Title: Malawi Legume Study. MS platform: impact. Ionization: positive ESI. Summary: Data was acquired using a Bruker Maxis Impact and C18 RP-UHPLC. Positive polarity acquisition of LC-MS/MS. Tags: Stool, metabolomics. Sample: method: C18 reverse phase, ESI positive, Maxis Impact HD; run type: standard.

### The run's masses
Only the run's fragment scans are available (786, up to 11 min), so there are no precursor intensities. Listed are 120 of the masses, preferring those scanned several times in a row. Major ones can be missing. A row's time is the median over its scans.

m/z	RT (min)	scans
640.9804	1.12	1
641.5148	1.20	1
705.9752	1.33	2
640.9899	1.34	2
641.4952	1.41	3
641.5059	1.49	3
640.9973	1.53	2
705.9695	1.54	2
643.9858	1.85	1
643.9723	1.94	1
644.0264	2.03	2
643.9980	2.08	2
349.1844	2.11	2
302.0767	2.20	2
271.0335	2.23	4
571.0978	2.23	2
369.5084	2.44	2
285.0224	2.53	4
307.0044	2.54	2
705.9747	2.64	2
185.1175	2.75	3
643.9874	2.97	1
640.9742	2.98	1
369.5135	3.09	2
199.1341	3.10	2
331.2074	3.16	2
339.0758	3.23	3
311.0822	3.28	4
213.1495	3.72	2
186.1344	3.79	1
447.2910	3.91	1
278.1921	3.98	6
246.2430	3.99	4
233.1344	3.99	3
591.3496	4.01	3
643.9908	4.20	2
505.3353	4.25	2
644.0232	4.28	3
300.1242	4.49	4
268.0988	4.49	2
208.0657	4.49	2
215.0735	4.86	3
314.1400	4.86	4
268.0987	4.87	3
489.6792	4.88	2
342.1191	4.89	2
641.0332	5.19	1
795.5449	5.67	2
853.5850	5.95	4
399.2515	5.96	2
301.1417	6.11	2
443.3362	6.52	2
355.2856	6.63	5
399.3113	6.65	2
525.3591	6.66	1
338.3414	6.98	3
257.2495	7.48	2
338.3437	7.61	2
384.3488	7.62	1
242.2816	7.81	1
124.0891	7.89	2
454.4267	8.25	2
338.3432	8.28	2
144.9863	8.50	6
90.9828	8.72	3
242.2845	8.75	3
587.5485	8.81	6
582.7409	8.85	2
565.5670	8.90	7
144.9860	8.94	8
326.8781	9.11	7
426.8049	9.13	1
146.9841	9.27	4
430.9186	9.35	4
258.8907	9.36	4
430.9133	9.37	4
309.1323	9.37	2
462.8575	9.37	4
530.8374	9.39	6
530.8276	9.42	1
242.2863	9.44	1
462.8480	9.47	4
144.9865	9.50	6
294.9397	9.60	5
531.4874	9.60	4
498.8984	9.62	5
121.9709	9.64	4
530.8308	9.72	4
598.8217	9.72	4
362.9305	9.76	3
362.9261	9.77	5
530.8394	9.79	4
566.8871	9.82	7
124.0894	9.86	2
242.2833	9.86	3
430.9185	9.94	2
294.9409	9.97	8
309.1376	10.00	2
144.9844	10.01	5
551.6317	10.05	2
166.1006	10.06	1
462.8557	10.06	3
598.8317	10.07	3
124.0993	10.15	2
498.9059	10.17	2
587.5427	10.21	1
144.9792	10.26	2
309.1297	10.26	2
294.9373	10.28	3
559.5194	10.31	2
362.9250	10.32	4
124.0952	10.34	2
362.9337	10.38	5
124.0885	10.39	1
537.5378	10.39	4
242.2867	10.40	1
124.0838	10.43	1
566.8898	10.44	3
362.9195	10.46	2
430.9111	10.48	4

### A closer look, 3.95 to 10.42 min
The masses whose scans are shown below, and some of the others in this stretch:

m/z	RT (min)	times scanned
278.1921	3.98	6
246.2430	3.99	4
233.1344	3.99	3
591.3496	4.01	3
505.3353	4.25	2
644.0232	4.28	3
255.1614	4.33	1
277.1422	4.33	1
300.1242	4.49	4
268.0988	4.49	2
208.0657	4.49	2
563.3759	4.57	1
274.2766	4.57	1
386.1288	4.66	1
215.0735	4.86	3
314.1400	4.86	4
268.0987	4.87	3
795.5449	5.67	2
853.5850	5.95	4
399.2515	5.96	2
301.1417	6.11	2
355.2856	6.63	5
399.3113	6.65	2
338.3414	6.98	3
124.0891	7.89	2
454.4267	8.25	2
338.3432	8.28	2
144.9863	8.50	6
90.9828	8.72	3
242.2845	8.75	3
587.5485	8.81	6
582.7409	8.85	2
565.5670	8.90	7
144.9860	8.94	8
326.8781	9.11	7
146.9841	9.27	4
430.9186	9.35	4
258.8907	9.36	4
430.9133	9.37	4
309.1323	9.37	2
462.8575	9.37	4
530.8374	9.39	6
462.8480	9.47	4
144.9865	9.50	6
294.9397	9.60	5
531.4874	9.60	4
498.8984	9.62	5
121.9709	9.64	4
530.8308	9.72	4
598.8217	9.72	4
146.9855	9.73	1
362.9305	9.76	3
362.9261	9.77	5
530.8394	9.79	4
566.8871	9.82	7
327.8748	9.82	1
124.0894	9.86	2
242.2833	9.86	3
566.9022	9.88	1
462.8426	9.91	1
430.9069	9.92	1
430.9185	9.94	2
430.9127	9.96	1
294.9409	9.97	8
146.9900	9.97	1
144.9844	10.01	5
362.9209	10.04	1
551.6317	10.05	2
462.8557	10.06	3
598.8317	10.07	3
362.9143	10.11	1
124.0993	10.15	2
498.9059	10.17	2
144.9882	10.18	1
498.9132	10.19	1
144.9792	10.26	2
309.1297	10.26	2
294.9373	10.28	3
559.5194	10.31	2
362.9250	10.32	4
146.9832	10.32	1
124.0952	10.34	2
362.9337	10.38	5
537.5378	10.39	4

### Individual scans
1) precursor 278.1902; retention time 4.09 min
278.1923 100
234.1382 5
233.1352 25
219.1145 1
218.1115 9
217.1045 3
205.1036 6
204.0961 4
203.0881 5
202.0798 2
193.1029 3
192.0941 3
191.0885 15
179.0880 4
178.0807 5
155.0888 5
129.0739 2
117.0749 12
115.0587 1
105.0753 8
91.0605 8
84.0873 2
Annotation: The ion is C20H24N+. This scan alone may not settle the call.

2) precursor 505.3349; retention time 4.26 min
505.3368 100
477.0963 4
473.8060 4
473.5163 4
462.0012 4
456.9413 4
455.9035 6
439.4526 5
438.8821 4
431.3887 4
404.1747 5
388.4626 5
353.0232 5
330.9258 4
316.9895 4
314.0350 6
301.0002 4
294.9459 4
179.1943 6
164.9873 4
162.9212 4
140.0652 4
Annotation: The ion is C24H50NaO9+. This ion alone may not settle the call.

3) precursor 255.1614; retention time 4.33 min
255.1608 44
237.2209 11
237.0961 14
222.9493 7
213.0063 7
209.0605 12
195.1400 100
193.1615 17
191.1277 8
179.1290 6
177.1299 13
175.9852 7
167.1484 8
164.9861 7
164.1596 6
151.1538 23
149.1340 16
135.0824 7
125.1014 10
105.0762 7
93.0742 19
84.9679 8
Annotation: Tentative composition C14H23O4+. This scan alone may not settle the call. Some main peaks are unassigned, so the spectrum may be mixed.

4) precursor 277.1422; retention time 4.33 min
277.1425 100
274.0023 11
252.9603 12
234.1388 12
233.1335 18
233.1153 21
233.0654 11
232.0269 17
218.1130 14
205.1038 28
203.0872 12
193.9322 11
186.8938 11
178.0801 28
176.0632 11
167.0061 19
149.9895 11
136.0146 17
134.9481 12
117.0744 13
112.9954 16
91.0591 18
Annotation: Tentative composition C14H22NaO4+. This ion alone may not settle the call. Some main peaks are unassigned, so the spectrum may be mixed.

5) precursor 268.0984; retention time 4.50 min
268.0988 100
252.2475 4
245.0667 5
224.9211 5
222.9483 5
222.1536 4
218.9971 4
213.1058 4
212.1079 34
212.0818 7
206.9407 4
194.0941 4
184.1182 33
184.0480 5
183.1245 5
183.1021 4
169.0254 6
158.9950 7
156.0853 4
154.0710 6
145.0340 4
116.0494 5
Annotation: Tentative composition C16H14NO3+. This scan alone may not settle the call.

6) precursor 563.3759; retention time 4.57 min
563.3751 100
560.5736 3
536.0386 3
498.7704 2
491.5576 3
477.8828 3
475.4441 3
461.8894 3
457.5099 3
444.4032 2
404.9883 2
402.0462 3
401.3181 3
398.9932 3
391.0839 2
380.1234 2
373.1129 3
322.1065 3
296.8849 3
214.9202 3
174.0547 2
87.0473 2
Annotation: Tentative composition C27H56NaO10+. This ion alone may not settle the call.

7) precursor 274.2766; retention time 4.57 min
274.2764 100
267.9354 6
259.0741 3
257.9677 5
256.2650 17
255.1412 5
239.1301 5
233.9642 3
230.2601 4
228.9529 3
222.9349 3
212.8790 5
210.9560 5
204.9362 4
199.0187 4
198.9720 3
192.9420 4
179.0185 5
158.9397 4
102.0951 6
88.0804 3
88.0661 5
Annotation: The ion is C16H36NO2+. This scan alone may not settle the call.

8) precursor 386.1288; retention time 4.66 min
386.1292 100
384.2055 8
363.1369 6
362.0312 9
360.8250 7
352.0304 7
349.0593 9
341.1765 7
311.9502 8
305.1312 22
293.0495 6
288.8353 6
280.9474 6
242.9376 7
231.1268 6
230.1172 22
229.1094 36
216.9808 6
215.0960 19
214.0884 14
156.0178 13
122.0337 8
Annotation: Tentative composition C18H20N5O3S+.

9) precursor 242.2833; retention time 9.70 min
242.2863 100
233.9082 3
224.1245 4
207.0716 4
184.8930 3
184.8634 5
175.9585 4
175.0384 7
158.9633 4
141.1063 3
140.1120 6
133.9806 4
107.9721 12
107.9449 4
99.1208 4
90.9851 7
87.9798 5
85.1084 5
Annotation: Tentative composition C16H36N+. This scan alone may not settle the call.

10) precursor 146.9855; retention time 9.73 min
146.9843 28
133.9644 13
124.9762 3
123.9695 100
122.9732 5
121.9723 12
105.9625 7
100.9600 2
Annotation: Reads as inorganic or metal-containing ion.

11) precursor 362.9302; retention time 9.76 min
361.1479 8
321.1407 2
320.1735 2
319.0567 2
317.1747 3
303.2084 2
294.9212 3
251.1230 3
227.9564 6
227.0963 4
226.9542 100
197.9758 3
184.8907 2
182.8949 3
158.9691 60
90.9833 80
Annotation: Reads as inorganic or metal-containing ion.

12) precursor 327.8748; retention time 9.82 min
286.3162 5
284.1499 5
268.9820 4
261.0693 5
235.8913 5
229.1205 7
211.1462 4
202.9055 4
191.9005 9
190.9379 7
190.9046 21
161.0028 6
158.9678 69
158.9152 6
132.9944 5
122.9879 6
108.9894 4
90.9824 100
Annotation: Reads as inorganic or metal-containing ion. This scan alone may not settle the call.

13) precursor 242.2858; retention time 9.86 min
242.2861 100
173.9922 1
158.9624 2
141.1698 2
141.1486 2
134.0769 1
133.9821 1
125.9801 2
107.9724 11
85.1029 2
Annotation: The ion is C16H36N+. This scan alone may not settle the call.

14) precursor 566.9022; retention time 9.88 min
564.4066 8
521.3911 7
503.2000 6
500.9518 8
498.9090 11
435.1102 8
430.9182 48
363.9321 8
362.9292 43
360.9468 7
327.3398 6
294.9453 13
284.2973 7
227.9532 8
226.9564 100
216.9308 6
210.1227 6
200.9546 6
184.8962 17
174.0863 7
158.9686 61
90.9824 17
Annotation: Reads as inorganic or metal-containing ion. This scan alone may not settle the call.

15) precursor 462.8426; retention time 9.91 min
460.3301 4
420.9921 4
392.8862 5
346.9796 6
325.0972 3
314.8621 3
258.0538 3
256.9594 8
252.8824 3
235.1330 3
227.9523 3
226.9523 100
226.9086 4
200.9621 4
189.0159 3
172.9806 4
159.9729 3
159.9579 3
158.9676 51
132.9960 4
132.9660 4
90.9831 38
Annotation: Reads as inorganic or metal-containing ion.

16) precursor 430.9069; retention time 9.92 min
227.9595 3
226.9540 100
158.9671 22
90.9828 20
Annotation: Reads as inorganic or metal-containing ion.

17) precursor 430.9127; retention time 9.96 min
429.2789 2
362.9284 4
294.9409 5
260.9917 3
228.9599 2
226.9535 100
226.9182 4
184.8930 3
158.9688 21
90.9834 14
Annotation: Reads as salt cluster ion.

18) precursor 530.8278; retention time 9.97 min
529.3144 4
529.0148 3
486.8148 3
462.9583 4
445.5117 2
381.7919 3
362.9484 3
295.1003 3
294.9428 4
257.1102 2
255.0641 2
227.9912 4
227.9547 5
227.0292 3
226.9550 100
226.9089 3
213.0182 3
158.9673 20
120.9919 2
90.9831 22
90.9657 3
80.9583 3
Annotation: Reads as inorganic or metal-containing ion. This scan alone may not settle the call.

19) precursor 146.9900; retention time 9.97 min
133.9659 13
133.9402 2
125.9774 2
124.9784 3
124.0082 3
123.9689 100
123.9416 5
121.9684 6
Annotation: Tentative composition C5H2N2NaS+. What was isolated is the M+2 isotope of that ion.

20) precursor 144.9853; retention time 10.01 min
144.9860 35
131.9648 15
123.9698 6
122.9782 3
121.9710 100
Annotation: Tentative composition C5H2N2NaS+. Some main peaks are unassigned, so the spectrum may be mixed.

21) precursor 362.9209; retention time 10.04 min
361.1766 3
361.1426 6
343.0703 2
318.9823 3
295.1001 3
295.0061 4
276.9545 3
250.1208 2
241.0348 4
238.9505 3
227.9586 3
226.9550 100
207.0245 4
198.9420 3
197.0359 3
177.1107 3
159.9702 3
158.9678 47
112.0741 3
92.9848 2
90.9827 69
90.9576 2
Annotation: Reads as inorganic or metal-containing ion.

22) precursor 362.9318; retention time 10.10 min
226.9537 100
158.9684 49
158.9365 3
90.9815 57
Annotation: Likely salt cluster ion: C2H9O10SNa6+.

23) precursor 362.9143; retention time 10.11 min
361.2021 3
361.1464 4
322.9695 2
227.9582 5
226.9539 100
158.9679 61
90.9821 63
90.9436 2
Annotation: Reads as inorganic or metal-containing ion.

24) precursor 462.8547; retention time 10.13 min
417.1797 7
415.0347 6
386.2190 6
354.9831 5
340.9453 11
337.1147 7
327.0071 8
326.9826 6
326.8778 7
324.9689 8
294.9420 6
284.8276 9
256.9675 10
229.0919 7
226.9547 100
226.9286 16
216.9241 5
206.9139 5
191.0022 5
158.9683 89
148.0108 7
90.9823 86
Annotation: Reads as inorganic or metal-containing ion. This scan alone may not settle the call.

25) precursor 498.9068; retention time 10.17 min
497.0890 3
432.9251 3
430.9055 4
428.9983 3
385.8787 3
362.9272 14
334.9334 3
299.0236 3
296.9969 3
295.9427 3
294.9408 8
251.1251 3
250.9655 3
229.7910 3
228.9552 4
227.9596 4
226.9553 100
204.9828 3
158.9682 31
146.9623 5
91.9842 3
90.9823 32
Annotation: Reads as inorganic or metal-containing ion. This scan alone may not settle the call.

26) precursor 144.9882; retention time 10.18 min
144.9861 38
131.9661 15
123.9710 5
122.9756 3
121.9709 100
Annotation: Reads as inorganic or metal-containing ion.

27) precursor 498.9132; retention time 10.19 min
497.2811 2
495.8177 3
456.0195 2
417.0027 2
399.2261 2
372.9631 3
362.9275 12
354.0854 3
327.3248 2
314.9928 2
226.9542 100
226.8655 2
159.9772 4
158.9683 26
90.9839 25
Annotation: Reads as inorganic or metal-containing ion.

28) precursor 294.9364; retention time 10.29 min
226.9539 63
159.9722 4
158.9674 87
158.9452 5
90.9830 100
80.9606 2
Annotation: Reads as salt cluster ion.

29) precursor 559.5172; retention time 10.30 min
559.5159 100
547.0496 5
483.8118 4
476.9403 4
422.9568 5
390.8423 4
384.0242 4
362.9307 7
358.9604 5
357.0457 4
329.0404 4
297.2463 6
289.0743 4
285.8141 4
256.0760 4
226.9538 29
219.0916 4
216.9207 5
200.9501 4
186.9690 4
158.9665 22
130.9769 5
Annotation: Tentative composition C34H68N2NaO2+. This ion alone may not settle the call.

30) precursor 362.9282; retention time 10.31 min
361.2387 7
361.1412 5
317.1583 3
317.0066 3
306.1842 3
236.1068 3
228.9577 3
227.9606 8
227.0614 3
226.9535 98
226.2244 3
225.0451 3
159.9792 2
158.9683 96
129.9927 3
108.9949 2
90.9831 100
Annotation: Reads as salt cluster ion.

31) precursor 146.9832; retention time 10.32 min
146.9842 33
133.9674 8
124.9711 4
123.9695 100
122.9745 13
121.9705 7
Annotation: Reads as inorganic or metal-containing ion.

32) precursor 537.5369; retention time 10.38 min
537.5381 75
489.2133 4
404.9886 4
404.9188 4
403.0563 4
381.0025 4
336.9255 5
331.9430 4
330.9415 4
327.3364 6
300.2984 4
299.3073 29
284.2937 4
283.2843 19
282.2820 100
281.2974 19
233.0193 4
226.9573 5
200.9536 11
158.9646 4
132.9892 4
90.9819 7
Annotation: The ion is C34H69N2O2+. This scan alone may not settle the call.

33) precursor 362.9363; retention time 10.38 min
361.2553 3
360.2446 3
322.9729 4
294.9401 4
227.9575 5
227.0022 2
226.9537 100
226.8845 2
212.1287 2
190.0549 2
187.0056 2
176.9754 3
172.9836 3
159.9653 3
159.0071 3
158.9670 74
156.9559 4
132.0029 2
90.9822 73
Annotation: Reads as inorganic or metal-containing ion.

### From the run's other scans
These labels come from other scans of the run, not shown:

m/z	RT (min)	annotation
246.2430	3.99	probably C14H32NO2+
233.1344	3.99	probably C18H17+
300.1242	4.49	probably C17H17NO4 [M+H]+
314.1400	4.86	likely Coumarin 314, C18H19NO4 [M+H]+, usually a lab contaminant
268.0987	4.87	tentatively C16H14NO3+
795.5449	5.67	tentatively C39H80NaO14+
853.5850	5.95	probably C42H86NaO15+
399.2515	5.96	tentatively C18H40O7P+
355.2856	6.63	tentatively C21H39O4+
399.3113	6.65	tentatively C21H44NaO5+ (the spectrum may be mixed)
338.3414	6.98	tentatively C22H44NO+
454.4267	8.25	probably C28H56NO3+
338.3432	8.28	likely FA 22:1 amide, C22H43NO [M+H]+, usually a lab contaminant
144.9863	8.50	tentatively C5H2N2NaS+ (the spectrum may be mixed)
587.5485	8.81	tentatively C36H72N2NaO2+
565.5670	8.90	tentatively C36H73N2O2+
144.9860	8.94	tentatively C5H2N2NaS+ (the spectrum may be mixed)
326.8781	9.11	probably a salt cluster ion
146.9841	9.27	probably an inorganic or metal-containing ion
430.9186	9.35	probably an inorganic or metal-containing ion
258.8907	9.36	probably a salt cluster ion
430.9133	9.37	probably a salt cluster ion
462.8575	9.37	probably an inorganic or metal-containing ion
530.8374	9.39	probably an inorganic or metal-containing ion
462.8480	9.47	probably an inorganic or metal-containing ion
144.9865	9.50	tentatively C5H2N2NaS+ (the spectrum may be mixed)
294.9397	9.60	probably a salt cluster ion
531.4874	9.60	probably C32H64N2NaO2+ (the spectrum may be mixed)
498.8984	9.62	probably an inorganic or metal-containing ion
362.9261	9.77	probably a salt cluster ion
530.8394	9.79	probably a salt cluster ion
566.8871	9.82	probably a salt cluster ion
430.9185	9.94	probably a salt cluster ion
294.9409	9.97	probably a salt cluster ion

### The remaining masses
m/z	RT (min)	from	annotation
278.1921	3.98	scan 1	probably C20H24N+
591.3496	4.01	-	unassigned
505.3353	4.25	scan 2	probably C24H50NaO9+
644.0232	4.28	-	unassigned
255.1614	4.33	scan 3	tentatively C14H23O4+ (the spectrum may be mixed)
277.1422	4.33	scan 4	tentatively C14H22NaO4+ (the spectrum may be mixed)
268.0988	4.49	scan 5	tentatively C16H14NO3+
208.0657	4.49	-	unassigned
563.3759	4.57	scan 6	tentatively C27H56NaO10+
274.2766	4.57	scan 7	probably C16H36NO2+
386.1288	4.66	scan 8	tentatively C18H20N5O3S+
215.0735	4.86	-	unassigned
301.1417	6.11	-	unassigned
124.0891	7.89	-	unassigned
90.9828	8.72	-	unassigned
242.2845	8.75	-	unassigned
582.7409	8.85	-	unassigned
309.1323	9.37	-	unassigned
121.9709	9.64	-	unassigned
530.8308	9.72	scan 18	probably an inorganic or metal-containing ion
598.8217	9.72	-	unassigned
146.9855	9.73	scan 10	probably an inorganic or metal-containing ion
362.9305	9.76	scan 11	probably an inorganic or metal-containing ion
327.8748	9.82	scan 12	probably an inorganic or metal-containing ion
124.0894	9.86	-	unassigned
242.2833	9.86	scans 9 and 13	tentatively C16H36N+
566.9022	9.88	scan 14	probably an inorganic or metal-containing ion
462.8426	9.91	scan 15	probably an inorganic or metal-containing ion
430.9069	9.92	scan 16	probably an inorganic or metal-containing ion
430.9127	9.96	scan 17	probably a salt cluster ion
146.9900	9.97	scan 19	perhaps an isotope peak of C5H2N2NaS+
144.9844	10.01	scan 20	tentatively C5H2N2NaS+ (the spectrum may be mixed)
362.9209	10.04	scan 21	probably an inorganic or metal-containing ion
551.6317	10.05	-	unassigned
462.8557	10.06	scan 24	probably an inorganic or metal-containing ion
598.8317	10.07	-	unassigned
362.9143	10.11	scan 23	probably an inorganic or metal-containing ion
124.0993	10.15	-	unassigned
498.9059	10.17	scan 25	probably an inorganic or metal-containing ion
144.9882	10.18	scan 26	probably an inorganic or metal-containing ion
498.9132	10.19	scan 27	probably an inorganic or metal-containing ion
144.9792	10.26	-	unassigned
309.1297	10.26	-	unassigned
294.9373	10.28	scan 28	probably a salt cluster ion
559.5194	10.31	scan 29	tentatively C34H68N2NaO2+
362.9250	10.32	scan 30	probably a salt cluster ion
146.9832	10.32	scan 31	probably an inorganic or metal-containing ion
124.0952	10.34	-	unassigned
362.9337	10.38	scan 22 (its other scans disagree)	probably a salt cluster ion
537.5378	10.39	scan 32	probably C34H69N2O2+